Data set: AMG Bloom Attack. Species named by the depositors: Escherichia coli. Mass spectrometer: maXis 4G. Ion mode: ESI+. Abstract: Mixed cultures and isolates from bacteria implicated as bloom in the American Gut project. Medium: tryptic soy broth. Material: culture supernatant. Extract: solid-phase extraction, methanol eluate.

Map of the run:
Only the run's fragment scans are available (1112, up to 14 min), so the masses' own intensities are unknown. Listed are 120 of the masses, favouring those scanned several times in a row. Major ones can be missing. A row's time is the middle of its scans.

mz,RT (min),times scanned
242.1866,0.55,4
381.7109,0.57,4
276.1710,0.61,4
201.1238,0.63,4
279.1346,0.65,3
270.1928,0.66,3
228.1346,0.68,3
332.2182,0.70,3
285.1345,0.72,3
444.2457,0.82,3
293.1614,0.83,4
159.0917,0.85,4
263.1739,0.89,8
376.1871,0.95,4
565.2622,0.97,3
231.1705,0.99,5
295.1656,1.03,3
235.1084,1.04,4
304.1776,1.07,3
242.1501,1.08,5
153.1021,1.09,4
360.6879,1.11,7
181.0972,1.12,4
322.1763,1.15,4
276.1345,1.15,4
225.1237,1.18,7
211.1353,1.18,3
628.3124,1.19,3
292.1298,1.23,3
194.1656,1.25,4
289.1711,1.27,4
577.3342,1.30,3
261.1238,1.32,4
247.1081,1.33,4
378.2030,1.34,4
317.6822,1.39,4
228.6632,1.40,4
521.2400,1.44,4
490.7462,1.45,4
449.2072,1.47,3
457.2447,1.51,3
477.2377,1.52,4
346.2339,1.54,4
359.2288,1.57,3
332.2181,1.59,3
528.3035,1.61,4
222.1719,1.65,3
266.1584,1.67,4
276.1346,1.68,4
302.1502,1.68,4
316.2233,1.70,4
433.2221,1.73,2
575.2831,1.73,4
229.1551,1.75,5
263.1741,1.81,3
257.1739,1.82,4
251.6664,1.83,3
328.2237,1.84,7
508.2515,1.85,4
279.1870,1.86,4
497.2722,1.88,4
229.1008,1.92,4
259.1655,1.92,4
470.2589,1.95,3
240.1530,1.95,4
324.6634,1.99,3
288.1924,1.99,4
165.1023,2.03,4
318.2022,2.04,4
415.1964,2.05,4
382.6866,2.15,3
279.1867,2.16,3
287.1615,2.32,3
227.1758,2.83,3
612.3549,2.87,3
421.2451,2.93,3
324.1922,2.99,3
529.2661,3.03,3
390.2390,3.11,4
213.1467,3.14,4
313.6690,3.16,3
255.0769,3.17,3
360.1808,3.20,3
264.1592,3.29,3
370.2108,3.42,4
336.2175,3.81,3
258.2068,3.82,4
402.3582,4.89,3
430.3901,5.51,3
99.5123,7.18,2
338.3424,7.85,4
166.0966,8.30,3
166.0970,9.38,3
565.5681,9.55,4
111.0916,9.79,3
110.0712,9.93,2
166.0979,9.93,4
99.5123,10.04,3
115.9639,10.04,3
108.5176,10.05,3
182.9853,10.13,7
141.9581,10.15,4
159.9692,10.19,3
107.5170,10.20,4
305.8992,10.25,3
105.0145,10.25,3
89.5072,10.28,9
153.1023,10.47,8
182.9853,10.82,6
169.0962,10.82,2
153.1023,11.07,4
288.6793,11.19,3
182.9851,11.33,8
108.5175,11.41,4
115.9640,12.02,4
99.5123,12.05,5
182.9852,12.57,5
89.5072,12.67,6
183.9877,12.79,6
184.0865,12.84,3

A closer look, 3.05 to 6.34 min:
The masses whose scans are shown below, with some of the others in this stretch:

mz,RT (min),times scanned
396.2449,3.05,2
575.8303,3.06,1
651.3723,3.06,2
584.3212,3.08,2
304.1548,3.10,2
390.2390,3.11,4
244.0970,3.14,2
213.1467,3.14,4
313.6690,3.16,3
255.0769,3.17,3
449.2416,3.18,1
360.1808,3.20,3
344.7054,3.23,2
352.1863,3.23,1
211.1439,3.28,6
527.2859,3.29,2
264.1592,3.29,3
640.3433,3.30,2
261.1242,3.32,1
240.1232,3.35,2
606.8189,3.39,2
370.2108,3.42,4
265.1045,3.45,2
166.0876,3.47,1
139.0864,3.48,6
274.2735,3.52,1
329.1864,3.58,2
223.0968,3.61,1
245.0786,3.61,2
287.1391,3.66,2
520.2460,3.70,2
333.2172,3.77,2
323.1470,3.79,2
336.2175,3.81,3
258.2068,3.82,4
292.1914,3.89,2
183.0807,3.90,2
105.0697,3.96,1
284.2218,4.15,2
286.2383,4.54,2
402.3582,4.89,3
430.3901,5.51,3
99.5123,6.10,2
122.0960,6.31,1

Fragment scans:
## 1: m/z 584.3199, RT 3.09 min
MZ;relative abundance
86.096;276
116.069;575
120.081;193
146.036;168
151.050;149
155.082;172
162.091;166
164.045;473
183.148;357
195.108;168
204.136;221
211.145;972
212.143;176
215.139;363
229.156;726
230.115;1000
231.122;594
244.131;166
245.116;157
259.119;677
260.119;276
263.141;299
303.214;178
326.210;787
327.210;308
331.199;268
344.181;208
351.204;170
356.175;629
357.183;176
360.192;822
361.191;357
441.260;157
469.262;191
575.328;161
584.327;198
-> Fragments with one fitting formula: 120.081 C8H10N+, 116.069 C5H10NO2+, 86.096 C5H12N+. Often a marker: 120.081 (phenylalanine immonium), 86.096 (leucine or isoleucine immonium); isomers are possible.

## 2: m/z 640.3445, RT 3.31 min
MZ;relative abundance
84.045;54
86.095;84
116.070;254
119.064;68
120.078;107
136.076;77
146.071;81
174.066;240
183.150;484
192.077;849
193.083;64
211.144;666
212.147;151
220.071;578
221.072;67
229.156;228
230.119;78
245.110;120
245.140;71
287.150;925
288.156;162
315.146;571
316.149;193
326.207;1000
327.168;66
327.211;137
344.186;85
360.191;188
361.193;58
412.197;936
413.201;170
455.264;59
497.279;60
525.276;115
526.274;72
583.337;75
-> Likely formula C32H45N7O7 ([M+H]+, ion C32H46N7O7+). Estimated probability 0.79.
Fragment ions:
  84.045 C4H6NO+
  86.095 C5H12N+
  116.070 C5H10NO2+
  136.076 C8H10NO+
  146.071 C8H8N3+
  174.066 C9H8N3O+
  183.150 C10H19N2O+
  192.077 C9H10N3O2+
  211.144 C11H19N2O2+
  220.071 C10H10N3O3+
  221.072 C14H9N2O+
  245.110 C5H17N4O7+
  525.276 C27H37N6O5+

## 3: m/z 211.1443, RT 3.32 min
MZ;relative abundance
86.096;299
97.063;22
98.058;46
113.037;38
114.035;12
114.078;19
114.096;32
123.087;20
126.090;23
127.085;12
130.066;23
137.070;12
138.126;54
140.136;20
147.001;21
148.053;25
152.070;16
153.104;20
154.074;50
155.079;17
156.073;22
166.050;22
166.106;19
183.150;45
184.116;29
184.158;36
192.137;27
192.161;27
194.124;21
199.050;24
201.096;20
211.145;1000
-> Likely formula C11H18N2O2 ([M+H]+, ion C11H19N2O2+). Estimated probability 0.79.
Fragment ions:
  86.096 C5H12N+
  113.037 C9H5+
  126.090 C7H12NO+
  130.066 C9H8N+
  137.070 C7H9N2O+
  138.126 C9H16N+
  152.070 C8H10NO2+
  183.150 C10H19N2O+
  211.145 C11H19N2O2+ (precursor)

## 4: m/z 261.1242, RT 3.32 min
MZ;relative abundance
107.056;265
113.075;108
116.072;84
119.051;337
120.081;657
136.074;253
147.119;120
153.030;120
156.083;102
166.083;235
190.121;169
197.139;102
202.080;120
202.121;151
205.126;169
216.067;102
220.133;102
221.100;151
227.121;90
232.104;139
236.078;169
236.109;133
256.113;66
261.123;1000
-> [M+H]+ of C14H16N2O3; a weak lead is cyclo(tyrosyl-prolyl), O=C1NC(Cc2ccc(O)cc2)C(=O)N2CCCC12 or something close to it. This scan alone may not settle the call. Estimated probability 0.54.
Fragment ions:
  116.072 C5H10NO2+
  119.051 C8H7O+
  120.081 C8H10N+
  136.074 C8H10NO+
  153.030 C6H5N2O3+
  190.121 C12H16NO+
  202.121 C13H16NO+
  216.067 C12H10NO3+
  261.123 C14H17N2O3+ (precursor)

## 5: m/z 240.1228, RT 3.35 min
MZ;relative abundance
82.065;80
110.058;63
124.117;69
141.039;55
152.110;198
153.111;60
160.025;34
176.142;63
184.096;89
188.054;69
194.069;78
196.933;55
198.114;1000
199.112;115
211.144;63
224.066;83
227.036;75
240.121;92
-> Likely formula C12H17NO4 ([M+H]+, ion C12H18NO4+). This scan alone may not settle the call. Estimated probability 0.77.
Fragment ions:
  82.065 C5H8N+
  110.058 C6H8NO+
  184.096 C9H14NO3+
  198.114 C10H16NO3+
  240.121 C12H18NO4+ (precursor)

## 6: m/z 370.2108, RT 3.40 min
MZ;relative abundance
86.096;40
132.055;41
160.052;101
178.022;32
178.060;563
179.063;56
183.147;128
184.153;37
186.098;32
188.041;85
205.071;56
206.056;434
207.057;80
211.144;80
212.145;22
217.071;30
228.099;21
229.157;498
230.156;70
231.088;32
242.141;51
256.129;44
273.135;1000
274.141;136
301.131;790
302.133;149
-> Tentative composition C21H28N3O3+. Another ion of the same compound would help confirm this. Estimated probability 0.52.
Fragment ions:
  86.096 C5H12N+
  132.055 C7H6N3+
  178.060 C8H8N3O2+
  206.056 C9H8N3O3+
  211.144 C11H19N2O2+

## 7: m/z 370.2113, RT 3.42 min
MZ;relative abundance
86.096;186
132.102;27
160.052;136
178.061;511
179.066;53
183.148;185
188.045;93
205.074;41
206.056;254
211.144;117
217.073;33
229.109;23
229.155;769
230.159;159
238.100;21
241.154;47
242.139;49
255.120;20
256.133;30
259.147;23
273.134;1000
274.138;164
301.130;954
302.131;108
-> Tentative composition C21H28N3O3+. Another ion of the same compound would help confirm this. Estimated probability 0.50.
Fragment ions:
  86.096 C5H12N+
  178.061 C8H8N3O2+
  183.148 C10H19N2O+
  188.045 C9H6N3O2+
  206.056 C9H8N3O3+
  211.144 C11H19N2O2+
  229.155 C11H21N2O3+
  241.154 C12H21N2O3+

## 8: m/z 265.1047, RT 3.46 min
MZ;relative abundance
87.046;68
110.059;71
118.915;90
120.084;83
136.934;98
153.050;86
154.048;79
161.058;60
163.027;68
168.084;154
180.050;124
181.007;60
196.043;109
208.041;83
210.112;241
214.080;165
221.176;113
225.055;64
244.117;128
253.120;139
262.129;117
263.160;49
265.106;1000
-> Tentative composition C12H18NaO5+. Another ion of the same compound would help confirm this.

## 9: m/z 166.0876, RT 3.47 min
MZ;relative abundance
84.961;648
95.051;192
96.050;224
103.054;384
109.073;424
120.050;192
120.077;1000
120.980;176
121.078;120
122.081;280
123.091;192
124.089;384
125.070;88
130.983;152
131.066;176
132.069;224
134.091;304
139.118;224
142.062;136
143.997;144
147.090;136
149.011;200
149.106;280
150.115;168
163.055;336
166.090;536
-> Ion formula C9H12NO2+; adduct and structure open. This scan alone may not settle the call. Some main peaks are unassigned, so the spectrum may be mixed.

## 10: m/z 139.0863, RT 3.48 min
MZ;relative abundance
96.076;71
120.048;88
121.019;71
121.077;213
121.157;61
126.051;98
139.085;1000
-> Tentative composition C7H11N2O+.

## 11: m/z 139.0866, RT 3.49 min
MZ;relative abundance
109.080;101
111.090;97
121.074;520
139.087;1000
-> Tentative composition C7H11N2O+. This scan alone may not settle the call.

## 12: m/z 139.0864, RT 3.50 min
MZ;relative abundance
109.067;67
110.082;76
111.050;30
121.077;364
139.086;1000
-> Likely formula C7H10N2O ([M+H]+, ion C7H11N2O+). Estimated probability 0.71.
Structure candidates for C7H10N2O [M+H]+, most likely first:
  (5-cyclopropyl-1H-imidazol-2-yl)methanol, OCc1ncc(C2CC2)[nH]1: 0.15
  6-methyl-6,7-dihydro-5H-pyrrolo[1,2-a]imidazol-7-ol, CC1Cn2ccnc2C1O: 0.03
  (2-cyclopropyl-1H-imidazol-5-yl)methanol, OCc1cnc(C2CC2)[nH]1: 0.03
  something else: 0.79
Fragment ions:
  121.077 C7H9N2+
  139.086 C7H11N2O+ (precursor)

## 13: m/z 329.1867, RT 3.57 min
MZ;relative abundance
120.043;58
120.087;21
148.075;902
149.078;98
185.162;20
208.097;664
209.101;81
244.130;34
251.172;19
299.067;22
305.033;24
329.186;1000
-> Likely formula C19H24N2O3 ([M+H]+, ion C19H25N2O3+). This scan alone may not settle the call. Estimated probability 0.78.
Fragment ions:
  120.043 C7H6NO+
  148.075 C9H10NO+
  208.097 C11H14NO3+
  329.186 C19H25N2O3+ (precursor)

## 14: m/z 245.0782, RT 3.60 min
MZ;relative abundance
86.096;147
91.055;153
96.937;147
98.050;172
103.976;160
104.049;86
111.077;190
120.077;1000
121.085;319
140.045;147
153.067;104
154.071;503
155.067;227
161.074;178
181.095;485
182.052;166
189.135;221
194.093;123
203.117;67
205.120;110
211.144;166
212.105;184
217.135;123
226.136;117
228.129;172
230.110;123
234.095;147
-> Fragments with one fitting formula: 121.085 C5H13O3+, 86.096 C5H12N+.

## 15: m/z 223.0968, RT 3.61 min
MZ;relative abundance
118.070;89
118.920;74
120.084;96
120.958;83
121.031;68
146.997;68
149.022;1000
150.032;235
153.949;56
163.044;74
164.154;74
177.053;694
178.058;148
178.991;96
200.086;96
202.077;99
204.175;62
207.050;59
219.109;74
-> [M+H]+ of C12H14O4, probably Diethyl phthalate, CCOC(=O)c1ccccc1C(=O)OCC. This scan alone may not settle the call. Estimated probability 0.80.
Structure candidates for C12H14O4 [M+H]+, most likely first:
  Diethyl phthalate, CCOC(=O)c1ccccc1C(=O)OCC: 0.80
  something else: 0.20
Fragment ions:
  149.022 C8H5O3+
  177.053 C10H9O3+

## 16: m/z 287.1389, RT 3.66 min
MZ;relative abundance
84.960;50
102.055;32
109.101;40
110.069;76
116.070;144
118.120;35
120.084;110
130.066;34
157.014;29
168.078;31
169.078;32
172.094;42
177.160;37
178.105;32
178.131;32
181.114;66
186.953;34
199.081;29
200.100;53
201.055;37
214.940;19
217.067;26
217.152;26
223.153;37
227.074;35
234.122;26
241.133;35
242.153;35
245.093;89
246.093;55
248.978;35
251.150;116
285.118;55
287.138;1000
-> Tentative composition C16H19N2O3+.

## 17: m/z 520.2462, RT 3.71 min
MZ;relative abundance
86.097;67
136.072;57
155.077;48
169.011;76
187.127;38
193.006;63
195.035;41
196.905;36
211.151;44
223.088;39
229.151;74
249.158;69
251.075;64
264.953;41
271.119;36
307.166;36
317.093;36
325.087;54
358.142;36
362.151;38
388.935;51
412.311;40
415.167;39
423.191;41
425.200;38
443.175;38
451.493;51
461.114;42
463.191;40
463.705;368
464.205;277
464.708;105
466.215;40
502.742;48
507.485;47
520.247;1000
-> Mass differences fit 3 H2O to 466.215. Fragments with one fitting formula: 86.097 C5H12N+. Often a marker: 86.097 (leucine or isoleucine immonium); isomers are possible.

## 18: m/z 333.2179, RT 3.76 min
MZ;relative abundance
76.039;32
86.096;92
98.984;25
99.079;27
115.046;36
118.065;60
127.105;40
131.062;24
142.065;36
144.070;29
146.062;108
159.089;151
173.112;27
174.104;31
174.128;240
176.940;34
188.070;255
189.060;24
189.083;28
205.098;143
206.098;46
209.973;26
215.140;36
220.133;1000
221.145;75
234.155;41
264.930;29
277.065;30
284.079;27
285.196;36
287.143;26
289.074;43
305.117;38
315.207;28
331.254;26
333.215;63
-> Likely formula C19H28N2O3 ([M+H]+, ion C19H29N2O3+). This scan alone may not settle the call. Estimated probability 0.76.
Fragment ions:
  86.096 C5H12N+
  118.065 C8H8N+
  174.128 C12H16N+
  188.070 C11H10NO2+
  205.098 C11H13N2O2+
  220.133 C13H18NO2+
  333.215 C19H29N2O3+ (precursor)

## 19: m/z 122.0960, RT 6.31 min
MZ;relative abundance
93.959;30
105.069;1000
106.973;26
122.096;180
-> Ion formula C8H12N+; adduct and structure open. Estimated probability 1.00.
Fragment ions:
  105.069 C8H9+
  122.096 C8H12N+ (precursor)

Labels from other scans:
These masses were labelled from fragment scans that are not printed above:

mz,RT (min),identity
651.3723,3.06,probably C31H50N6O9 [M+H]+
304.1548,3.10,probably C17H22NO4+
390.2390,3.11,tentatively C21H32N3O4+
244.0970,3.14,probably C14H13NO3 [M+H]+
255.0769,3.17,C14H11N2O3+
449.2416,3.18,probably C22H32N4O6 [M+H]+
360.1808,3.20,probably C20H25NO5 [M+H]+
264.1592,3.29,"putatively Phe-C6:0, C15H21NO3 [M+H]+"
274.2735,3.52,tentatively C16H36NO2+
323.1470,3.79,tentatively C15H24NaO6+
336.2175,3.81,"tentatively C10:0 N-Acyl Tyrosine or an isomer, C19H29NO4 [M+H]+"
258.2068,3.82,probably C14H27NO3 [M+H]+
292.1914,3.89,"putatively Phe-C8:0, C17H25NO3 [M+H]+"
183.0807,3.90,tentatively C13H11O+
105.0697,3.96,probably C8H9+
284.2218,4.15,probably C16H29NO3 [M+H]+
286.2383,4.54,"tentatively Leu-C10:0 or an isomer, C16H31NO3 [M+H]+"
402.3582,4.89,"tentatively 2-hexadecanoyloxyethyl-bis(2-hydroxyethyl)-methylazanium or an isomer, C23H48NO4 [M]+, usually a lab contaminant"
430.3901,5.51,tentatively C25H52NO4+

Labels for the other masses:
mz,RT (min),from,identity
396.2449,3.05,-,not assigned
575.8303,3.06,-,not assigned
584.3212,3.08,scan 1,not assigned
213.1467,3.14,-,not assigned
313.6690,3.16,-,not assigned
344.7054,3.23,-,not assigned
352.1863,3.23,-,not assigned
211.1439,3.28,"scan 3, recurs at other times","probably C11H18N2O2 [M+H]+ (perhaps background, or a peak's tail)"
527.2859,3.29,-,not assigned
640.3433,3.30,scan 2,probably C32H45N7O7 [M+H]+
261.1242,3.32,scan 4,"tentatively cyclo(tyrosyl-prolyl) or an isomer, C14H16N2O3 [M+H]+"
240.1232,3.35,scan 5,probably C12H17NO4 [M+H]+
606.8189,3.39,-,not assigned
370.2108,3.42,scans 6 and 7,tentatively C21H28N3O3+
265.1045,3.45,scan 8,tentatively C12H18NaO5+
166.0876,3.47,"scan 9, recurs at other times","probably C9H12NO2+ (the spectrum may be mixed) (perhaps background, or a peak's tail)"
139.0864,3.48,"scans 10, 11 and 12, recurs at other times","probably C7H10N2O [M+H]+ (perhaps background, or a peak's tail)"
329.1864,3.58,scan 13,probably C19H24N2O3 [M+H]+
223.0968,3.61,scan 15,"likely Diethyl phthalate, C12H14O4 [M+H]+, usually a lab contaminant"
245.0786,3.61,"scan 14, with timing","probably [M+Na]+ of the molecule that gives 223.0968 (likely Diethyl phthalate), usually a lab contaminant"
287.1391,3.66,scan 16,tentatively C16H19N2O3+
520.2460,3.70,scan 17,not assigned
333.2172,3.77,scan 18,probably C19H28N2O3 [M+H]+
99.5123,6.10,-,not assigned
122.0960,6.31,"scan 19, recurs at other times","C8H12N+ (perhaps background, or a peak's tail)"

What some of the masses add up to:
- At 3.61 min, 2 masses probably come from one molecule, likely Diethyl phthalate (C12H14O4), usually a lab contaminant: 223.0968 [M+H]+ and 245.0786 [M+Na]+.